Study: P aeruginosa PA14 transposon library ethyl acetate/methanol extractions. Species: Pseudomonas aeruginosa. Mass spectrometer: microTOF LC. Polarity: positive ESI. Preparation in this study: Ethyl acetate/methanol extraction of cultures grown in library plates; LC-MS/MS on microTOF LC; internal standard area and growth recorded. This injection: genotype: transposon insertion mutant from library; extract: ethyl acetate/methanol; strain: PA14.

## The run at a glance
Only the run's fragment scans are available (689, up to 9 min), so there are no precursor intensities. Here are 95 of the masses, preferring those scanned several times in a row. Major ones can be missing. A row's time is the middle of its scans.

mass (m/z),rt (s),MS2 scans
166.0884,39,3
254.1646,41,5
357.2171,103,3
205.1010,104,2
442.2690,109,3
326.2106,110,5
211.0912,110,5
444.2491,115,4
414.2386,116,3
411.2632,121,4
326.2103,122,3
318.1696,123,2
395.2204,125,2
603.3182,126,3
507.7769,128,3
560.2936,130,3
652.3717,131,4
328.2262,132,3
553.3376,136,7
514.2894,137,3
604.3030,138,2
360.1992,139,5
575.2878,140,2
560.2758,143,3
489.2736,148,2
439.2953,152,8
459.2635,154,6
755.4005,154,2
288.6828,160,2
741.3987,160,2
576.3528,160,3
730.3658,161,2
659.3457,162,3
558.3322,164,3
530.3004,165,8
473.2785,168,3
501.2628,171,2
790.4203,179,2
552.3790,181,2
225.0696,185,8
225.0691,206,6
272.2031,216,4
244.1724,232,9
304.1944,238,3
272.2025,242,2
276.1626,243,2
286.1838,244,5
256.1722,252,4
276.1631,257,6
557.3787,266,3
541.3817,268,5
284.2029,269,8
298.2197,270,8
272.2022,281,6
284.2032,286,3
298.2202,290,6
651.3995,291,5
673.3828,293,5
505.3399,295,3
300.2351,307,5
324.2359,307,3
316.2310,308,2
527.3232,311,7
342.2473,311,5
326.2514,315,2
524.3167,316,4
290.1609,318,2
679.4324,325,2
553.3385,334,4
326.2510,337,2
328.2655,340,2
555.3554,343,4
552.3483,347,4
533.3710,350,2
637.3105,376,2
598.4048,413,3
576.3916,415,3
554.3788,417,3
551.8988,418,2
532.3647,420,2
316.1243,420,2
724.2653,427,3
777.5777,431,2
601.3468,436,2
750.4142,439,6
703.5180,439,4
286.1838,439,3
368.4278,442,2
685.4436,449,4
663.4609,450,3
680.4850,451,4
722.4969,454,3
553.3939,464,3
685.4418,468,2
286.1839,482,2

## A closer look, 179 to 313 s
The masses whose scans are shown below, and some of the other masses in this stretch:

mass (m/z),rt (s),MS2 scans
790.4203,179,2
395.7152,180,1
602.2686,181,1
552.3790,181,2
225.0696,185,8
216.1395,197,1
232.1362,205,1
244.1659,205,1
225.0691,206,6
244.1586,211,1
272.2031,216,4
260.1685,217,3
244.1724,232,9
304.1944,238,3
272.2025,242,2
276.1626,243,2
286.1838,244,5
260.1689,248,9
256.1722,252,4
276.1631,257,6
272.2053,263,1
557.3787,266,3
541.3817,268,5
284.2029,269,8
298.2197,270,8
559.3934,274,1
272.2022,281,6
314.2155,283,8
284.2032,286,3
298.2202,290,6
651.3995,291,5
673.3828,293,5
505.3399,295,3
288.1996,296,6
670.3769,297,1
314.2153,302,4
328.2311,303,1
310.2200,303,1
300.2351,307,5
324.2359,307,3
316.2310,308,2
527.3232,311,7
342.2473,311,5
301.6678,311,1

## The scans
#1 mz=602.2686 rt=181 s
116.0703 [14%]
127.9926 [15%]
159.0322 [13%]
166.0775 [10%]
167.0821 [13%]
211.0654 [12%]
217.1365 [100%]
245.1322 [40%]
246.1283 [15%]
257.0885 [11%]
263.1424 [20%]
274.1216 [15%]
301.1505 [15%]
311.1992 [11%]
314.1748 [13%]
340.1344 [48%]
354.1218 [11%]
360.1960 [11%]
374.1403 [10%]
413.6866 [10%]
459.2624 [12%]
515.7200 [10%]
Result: Ion C29H40N5O7S+, likely [M+H]+ of C29H39N5O7S; structure open. This scan alone may not settle the call.
Ranked candidates for C29H39N5O7S [M+H]+:
CSCCC(NC(=O)C1CCC(=O)N1)C(=O)N1CCCC1C(=O)NC(Cc1ccccc1)C(=O)N1CCCC1C(=O)O (in silico), p=0.18
not listed, p=0.82
Fragment ions:
217.1365 = C10H21N2OS+
167.0821 = C8H11N2O2+
159.0322 = C4H7N4OS+
116.0703 = C5H10NO2+

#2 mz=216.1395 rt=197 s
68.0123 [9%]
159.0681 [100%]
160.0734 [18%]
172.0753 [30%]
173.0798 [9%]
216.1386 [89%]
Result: [M+H]+ of C14H17NO; best candidate, uncertain: Pseudane V, CCCCCc1cc(=O)c2ccccc2[nH]1. Likely class: Quinolines and derivatives.
Ranked candidates for C14H17NO [M+H]+:
Pseudane V, CCCCCc1cc(=O)c2ccccc2[nH]1, p=0.54
2-isopentylquinoline-4-one, CC(C)CCc1cc(=O)c2ccccc2[nH]1, p=0.10
not listed, p=0.36
Fragment ions:
216.1386 = C14H18NO+ (precursor)
172.0753 = C11H10NO+ (C3H8 lost)
68.0123 = C3H2NO+

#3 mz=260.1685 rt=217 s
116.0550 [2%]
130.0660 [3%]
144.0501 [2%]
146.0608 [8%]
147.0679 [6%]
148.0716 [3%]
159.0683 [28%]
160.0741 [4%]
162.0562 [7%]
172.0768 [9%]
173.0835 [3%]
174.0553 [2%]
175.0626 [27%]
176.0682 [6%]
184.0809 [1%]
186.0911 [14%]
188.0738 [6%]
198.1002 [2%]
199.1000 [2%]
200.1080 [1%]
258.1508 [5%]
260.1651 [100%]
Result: Reads as calcium adduct ion (CaC15H26N+).

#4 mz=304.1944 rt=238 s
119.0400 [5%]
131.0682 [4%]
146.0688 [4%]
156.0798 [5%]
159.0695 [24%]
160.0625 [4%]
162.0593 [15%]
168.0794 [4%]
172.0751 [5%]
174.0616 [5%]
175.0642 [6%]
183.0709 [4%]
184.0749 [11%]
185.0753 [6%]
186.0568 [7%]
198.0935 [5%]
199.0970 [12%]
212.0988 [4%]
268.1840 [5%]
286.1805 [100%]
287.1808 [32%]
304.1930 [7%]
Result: Reads as calcium adduct ion (CaC17H30NO+).

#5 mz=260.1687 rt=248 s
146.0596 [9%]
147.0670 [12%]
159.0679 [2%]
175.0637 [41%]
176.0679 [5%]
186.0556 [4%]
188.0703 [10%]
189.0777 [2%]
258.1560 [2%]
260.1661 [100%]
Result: Ion C16H22NO2+, likely [M+H]+ of C16H21NO2; structure open.
Ranked candidates for C16H21NO2 [M+H]+:
2-heptyl-3-hydroxy-4(1H)-Quinolone, CCCCCCCc1nc2ccccc2c(O)c1O, p=0.25
not listed, p=0.75
Fragment ions:
260.1661 = C16H22NO2+ (precursor)
188.0703 = C11H10NO2+ (C5H12 lost)
146.0596 = C9H8NO+

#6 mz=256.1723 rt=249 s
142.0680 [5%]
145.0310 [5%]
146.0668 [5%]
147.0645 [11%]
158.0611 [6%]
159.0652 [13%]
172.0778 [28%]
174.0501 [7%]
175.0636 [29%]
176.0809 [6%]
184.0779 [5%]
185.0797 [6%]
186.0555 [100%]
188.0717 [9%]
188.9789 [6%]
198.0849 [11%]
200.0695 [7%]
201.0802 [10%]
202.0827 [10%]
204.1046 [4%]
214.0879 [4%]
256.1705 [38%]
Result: Tentative composition C17H22NO+. This scan alone may not settle the call. Some main peaks are unassigned, so the spectrum may be mixed.

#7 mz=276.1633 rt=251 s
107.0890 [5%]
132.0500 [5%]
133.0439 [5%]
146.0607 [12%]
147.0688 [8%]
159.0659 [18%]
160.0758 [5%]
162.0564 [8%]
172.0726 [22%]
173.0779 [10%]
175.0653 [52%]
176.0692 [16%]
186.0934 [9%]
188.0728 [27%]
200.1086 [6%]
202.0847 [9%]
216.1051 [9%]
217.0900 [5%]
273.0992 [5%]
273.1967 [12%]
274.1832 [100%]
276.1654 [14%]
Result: Tentative composition C16H22NO3+. This scan alone may not settle the call. Some main peaks are unassigned, so the spectrum may be mixed.

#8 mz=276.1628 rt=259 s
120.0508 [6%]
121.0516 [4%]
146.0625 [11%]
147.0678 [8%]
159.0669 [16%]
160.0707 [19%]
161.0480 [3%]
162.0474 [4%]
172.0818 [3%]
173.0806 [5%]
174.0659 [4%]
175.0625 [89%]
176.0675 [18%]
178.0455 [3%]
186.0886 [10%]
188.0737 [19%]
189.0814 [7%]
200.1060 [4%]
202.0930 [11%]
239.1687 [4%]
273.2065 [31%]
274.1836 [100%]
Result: Tentative composition C16H22NO3+. This scan alone may not settle the call. Some main peaks are unassigned, so the spectrum may be mixed.

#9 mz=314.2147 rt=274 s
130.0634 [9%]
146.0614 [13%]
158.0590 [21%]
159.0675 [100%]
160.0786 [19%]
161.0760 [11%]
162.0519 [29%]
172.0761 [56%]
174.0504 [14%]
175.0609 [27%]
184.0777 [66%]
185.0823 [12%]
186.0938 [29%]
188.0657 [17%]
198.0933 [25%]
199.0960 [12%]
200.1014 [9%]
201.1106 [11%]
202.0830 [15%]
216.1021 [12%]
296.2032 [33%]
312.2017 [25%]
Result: Ion C20H28NO2+, likely [M+H]+ of C20H27NO2; structure open.
Fragment ions:
296.2032 = C20H26NO+ (H2O lost)
216.1021 = C13H14NO2+ (C7H14 lost)
198.0933 = C13H12NO+
184.0777 = C12H10NO+
172.0761 = C11H10NO+
158.0590 = C10H8NO+
146.0614 = C9H8NO+
130.0634 = C9H8N+

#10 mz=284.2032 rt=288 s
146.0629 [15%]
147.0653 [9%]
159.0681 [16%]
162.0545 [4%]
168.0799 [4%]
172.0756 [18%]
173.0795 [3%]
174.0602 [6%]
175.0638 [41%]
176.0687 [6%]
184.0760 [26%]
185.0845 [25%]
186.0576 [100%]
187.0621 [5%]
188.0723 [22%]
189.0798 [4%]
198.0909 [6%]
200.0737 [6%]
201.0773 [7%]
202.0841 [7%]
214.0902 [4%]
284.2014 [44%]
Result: Tentative composition C19H26NO+. This scan alone may not settle the call. Some main peaks are unassigned, so the spectrum may be mixed.

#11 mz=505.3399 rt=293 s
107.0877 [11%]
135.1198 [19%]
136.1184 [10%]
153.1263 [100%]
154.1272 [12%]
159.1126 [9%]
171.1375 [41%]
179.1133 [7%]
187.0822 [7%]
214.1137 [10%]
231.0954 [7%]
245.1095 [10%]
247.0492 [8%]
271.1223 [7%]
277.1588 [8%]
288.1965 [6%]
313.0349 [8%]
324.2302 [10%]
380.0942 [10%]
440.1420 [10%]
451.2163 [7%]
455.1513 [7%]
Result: Tentatively Rha-C10-C10, CCCCCCCC(CC(=O)O)OC(=O)CC(CCCCCCC)OC1OC(C)C(O)C(O)C1O or a related isomer (C26H48O9, [M+H]+).
Ranked candidates for C26H48O9 [M+H]+:
Rha-C10-C10, CCCCCCCC(CC(=O)O)OC(=O)CC(CCCCCCC)OC1OC(C)C(O)C(O)C1O, p=0.44
CCCCCCCCCCCC(CC(=O)O)OC(=O)CC(CCC)OC1OC(C)C(O)C(O)C1O, p=0.03
not listed, p=0.53
Fragment ions:
277.1588 = C20H21O+
171.1375 = C10H19O2+
153.1263 = C10H17O+

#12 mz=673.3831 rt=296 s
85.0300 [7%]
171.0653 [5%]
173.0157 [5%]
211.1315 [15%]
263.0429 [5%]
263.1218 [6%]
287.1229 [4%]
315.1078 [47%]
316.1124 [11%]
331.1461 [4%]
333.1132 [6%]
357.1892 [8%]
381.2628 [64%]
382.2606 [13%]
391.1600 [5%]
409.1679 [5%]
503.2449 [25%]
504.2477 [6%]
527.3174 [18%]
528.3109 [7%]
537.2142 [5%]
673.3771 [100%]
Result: Tentatively Rha-Rha-C10-C10, CCCCCCCC(CC(=O)O)OC(=O)CC(CCCCCCC)OC1OC(C)C(O)C(O)C1OC1OC(C)C(O)C(O)C1O or a related isomer (C32H58O13, [M+Na]+). Likely class: Fatty Acyls.
Fragment ions:
673.3771 = C32H58NaO13+ (precursor)
527.3174 = C26H48NaO9+
171.0653 = C8H11O4+
85.0300 = C4H5O2+

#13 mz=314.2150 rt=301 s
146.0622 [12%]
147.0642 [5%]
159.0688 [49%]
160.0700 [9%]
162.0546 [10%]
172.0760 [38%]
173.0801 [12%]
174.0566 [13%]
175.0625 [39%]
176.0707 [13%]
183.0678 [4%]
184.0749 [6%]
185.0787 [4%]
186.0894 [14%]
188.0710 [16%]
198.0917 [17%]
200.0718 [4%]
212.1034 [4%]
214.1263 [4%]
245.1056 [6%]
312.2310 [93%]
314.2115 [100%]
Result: Tentative composition C20H28NO2+.
Ranked candidates for C20H27NO2 [M+H]+:
1-hydroxy-2-[(Z)-undec-4-enyl]quinolin-4-one, CCCCCCC=CCCCc1cc(=O)c2ccccc2n1O, p=0.07
1-methoxy-3-methyl-2-[(E)-non-2-enyl]quinolin-4-one, CCCCCCC=CCc1c(C)c(=O)c2ccccc2n1OC, p=0.05
not listed, p=0.88
Fragment ions:
314.2115 = C20H28NO2+ (precursor)
200.0718 = C12H10NO2+
198.0917 = C13H12NO+
188.0710 = C11H10NO2+
186.0894 = C12H12NO+
184.0749 = C12H10NO+
176.0707 = C10H10NO2+
174.0566 = C10H8NO2+
172.0760 = C11H10NO+
162.0546 = C9H8NO2+

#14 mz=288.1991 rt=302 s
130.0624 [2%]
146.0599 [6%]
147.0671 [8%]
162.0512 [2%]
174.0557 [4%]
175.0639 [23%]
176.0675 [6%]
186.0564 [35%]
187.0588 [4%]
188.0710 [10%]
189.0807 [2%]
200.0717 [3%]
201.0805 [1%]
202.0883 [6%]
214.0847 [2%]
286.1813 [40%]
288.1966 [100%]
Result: Reads as calcium adduct ion (CaC17H30N+).

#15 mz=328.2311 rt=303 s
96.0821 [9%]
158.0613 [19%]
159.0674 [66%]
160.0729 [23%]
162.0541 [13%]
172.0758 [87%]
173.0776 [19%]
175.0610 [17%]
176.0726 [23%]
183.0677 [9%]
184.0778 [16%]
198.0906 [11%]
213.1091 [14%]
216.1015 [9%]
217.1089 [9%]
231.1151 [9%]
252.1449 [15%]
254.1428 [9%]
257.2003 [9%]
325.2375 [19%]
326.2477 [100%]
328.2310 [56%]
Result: Ion C21H30NO2+, likely [M+H]+ of C21H29NO2; structure open. Likely class: Quinolines and derivatives.
Ranked candidates for C21H29NO2 [M+H]+:
CCCCCCC=CCCCCc1cc(O)c2ccccc2[n+]1[O-] (in silico), p=0.12
not listed, p=0.88
Fragment ions:
328.2310 = C21H30NO2+ (precursor)
216.1015 = C13H14NO2+
198.0906 = C13H12NO+
184.0778 = C12H10NO+
176.0726 = C10H10NO2+
172.0758 = C11H10NO+
162.0541 = C9H8NO2+
158.0613 = C10H8NO+
96.0821 = C6H10N+

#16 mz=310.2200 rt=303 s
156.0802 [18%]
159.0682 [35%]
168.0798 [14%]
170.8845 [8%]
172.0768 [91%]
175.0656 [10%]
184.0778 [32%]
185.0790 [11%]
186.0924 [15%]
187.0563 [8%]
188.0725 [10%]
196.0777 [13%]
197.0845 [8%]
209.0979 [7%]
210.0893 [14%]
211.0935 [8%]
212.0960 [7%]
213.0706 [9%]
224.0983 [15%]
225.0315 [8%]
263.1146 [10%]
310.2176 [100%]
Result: Ion C21H28NO+, likely [M+H]+ of C21H27NO; structure open. This scan alone may not settle the call.
Fragment ions:
310.2176 = C21H28NO+ (precursor)
210.0893 = C14H12NO+
209.0979 = C15H13O+
196.0777 = C13H10NO+
186.0924 = C12H12NO+
184.0778 = C12H10NO+
172.0768 = C11H10NO+
168.0798 = C12H10N+
156.0802 = C11H10N+

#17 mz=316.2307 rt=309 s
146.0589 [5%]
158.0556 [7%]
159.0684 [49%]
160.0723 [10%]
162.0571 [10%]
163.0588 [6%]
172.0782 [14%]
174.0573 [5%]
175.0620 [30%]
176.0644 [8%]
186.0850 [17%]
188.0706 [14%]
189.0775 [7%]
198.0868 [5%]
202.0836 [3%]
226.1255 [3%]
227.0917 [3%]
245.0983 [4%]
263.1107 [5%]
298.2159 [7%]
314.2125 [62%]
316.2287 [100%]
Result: Ion C20H30NO2+, likely [M+H]+ of C20H29NO2; structure open.

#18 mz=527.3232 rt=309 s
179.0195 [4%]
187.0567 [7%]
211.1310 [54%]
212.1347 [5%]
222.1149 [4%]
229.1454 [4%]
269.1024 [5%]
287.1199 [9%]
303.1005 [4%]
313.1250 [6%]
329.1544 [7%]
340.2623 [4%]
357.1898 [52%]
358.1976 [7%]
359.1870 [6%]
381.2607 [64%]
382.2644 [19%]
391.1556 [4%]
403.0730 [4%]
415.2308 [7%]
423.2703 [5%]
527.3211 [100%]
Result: [M+Na]+ of C26H48O9; probably Rha-C10-C10, CCCCCCCC(CC(=O)O)OC(=O)CC(CCCCCCC)OC1OC(C)C(O)C(O)C1O or a near isomer. Likely class: Fatty Acyls.
Fragment ions:
527.3211 = C26H48NaO9+ (precursor)
381.2607 = C20H38NaO5+
329.1544 = C14H26NaO7+
313.1250 = C13H22NaO7+
229.1454 = C12H21O4+
187.0567 = C6H12NaO5+
179.0195 = C5H7O7+

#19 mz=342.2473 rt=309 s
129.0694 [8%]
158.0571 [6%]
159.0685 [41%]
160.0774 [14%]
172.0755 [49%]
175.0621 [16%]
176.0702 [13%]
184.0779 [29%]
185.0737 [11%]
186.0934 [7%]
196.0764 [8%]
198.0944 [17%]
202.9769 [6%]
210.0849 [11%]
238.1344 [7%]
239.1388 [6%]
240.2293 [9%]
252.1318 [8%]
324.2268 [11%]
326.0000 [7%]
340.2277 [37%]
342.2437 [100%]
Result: Tentative composition C22H32NO2+. This scan alone may not settle the call.

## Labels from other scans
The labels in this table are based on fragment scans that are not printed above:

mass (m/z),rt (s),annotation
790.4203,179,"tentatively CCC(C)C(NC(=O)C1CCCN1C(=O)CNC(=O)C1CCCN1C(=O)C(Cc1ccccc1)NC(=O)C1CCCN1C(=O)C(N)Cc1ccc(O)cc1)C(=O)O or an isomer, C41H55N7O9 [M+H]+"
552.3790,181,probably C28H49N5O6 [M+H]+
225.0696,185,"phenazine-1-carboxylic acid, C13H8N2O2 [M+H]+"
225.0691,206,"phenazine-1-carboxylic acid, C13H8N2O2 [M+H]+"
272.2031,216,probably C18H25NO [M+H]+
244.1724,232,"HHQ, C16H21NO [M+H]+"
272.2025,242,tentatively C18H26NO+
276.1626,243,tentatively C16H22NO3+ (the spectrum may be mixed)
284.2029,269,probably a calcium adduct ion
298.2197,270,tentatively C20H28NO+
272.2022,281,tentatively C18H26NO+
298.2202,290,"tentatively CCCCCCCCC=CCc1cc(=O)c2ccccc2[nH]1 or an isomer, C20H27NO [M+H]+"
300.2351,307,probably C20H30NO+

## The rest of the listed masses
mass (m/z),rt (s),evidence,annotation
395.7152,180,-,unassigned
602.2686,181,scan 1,probably C29H39N5O7S [M+H]+
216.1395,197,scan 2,"tentatively Pseudane V, C14H17NO [M+H]+"
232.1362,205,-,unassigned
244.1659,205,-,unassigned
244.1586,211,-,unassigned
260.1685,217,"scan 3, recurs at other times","probably a calcium adduct ion (perhaps background, or a peak's tail)"
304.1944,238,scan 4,probably a calcium adduct ion
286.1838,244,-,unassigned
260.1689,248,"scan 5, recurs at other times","probably C16H21NO2 [M+H]+ (perhaps background, or a peak's tail)"
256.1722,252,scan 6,tentatively C17H22NO+ (the spectrum may be mixed)
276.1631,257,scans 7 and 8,tentatively C16H22NO3+ (the spectrum may be mixed)
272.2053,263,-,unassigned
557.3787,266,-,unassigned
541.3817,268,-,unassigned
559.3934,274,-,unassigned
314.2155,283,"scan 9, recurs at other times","probably C20H27NO2 [M+H]+ (perhaps background, or a peak's tail)"
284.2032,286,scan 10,tentatively C19H26NO+ (the spectrum may be mixed)
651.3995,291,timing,probably [M+H]+ of the molecule that gives 673.3828 (tentatively Rha-Rha-C10-C10 or an isomer)
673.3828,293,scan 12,"tentatively Rha-Rha-C10-C10 or an isomer, C32H58O13 [M+Na]+"
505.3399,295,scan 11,"tentatively Rha-C10-C10 or an isomer, C26H48O9 [M+H]+"
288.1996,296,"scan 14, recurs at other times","probably a calcium adduct ion (perhaps background, or a peak's tail)"
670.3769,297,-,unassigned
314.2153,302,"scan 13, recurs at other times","tentatively C20H28NO2+ (perhaps background, or a peak's tail)"
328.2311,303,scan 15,probably C21H29NO2 [M+H]+
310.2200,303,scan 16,probably C21H27NO [M+H]+
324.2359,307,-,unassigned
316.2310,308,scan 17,probably C20H29NO2 [M+H]+
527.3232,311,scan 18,"likely Rha-C10-C10 or an isomer, C26H48O9 [M+Na]+"
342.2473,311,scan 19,tentatively C22H32NO2+
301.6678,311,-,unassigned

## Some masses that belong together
- At 293 s, 2 masses probably come from one molecule, tentatively Rha-Rha-C10-C10 or an isomer (C32H58O13): 673.3828 [M+Na]+ and 651.3995 [M+H]+.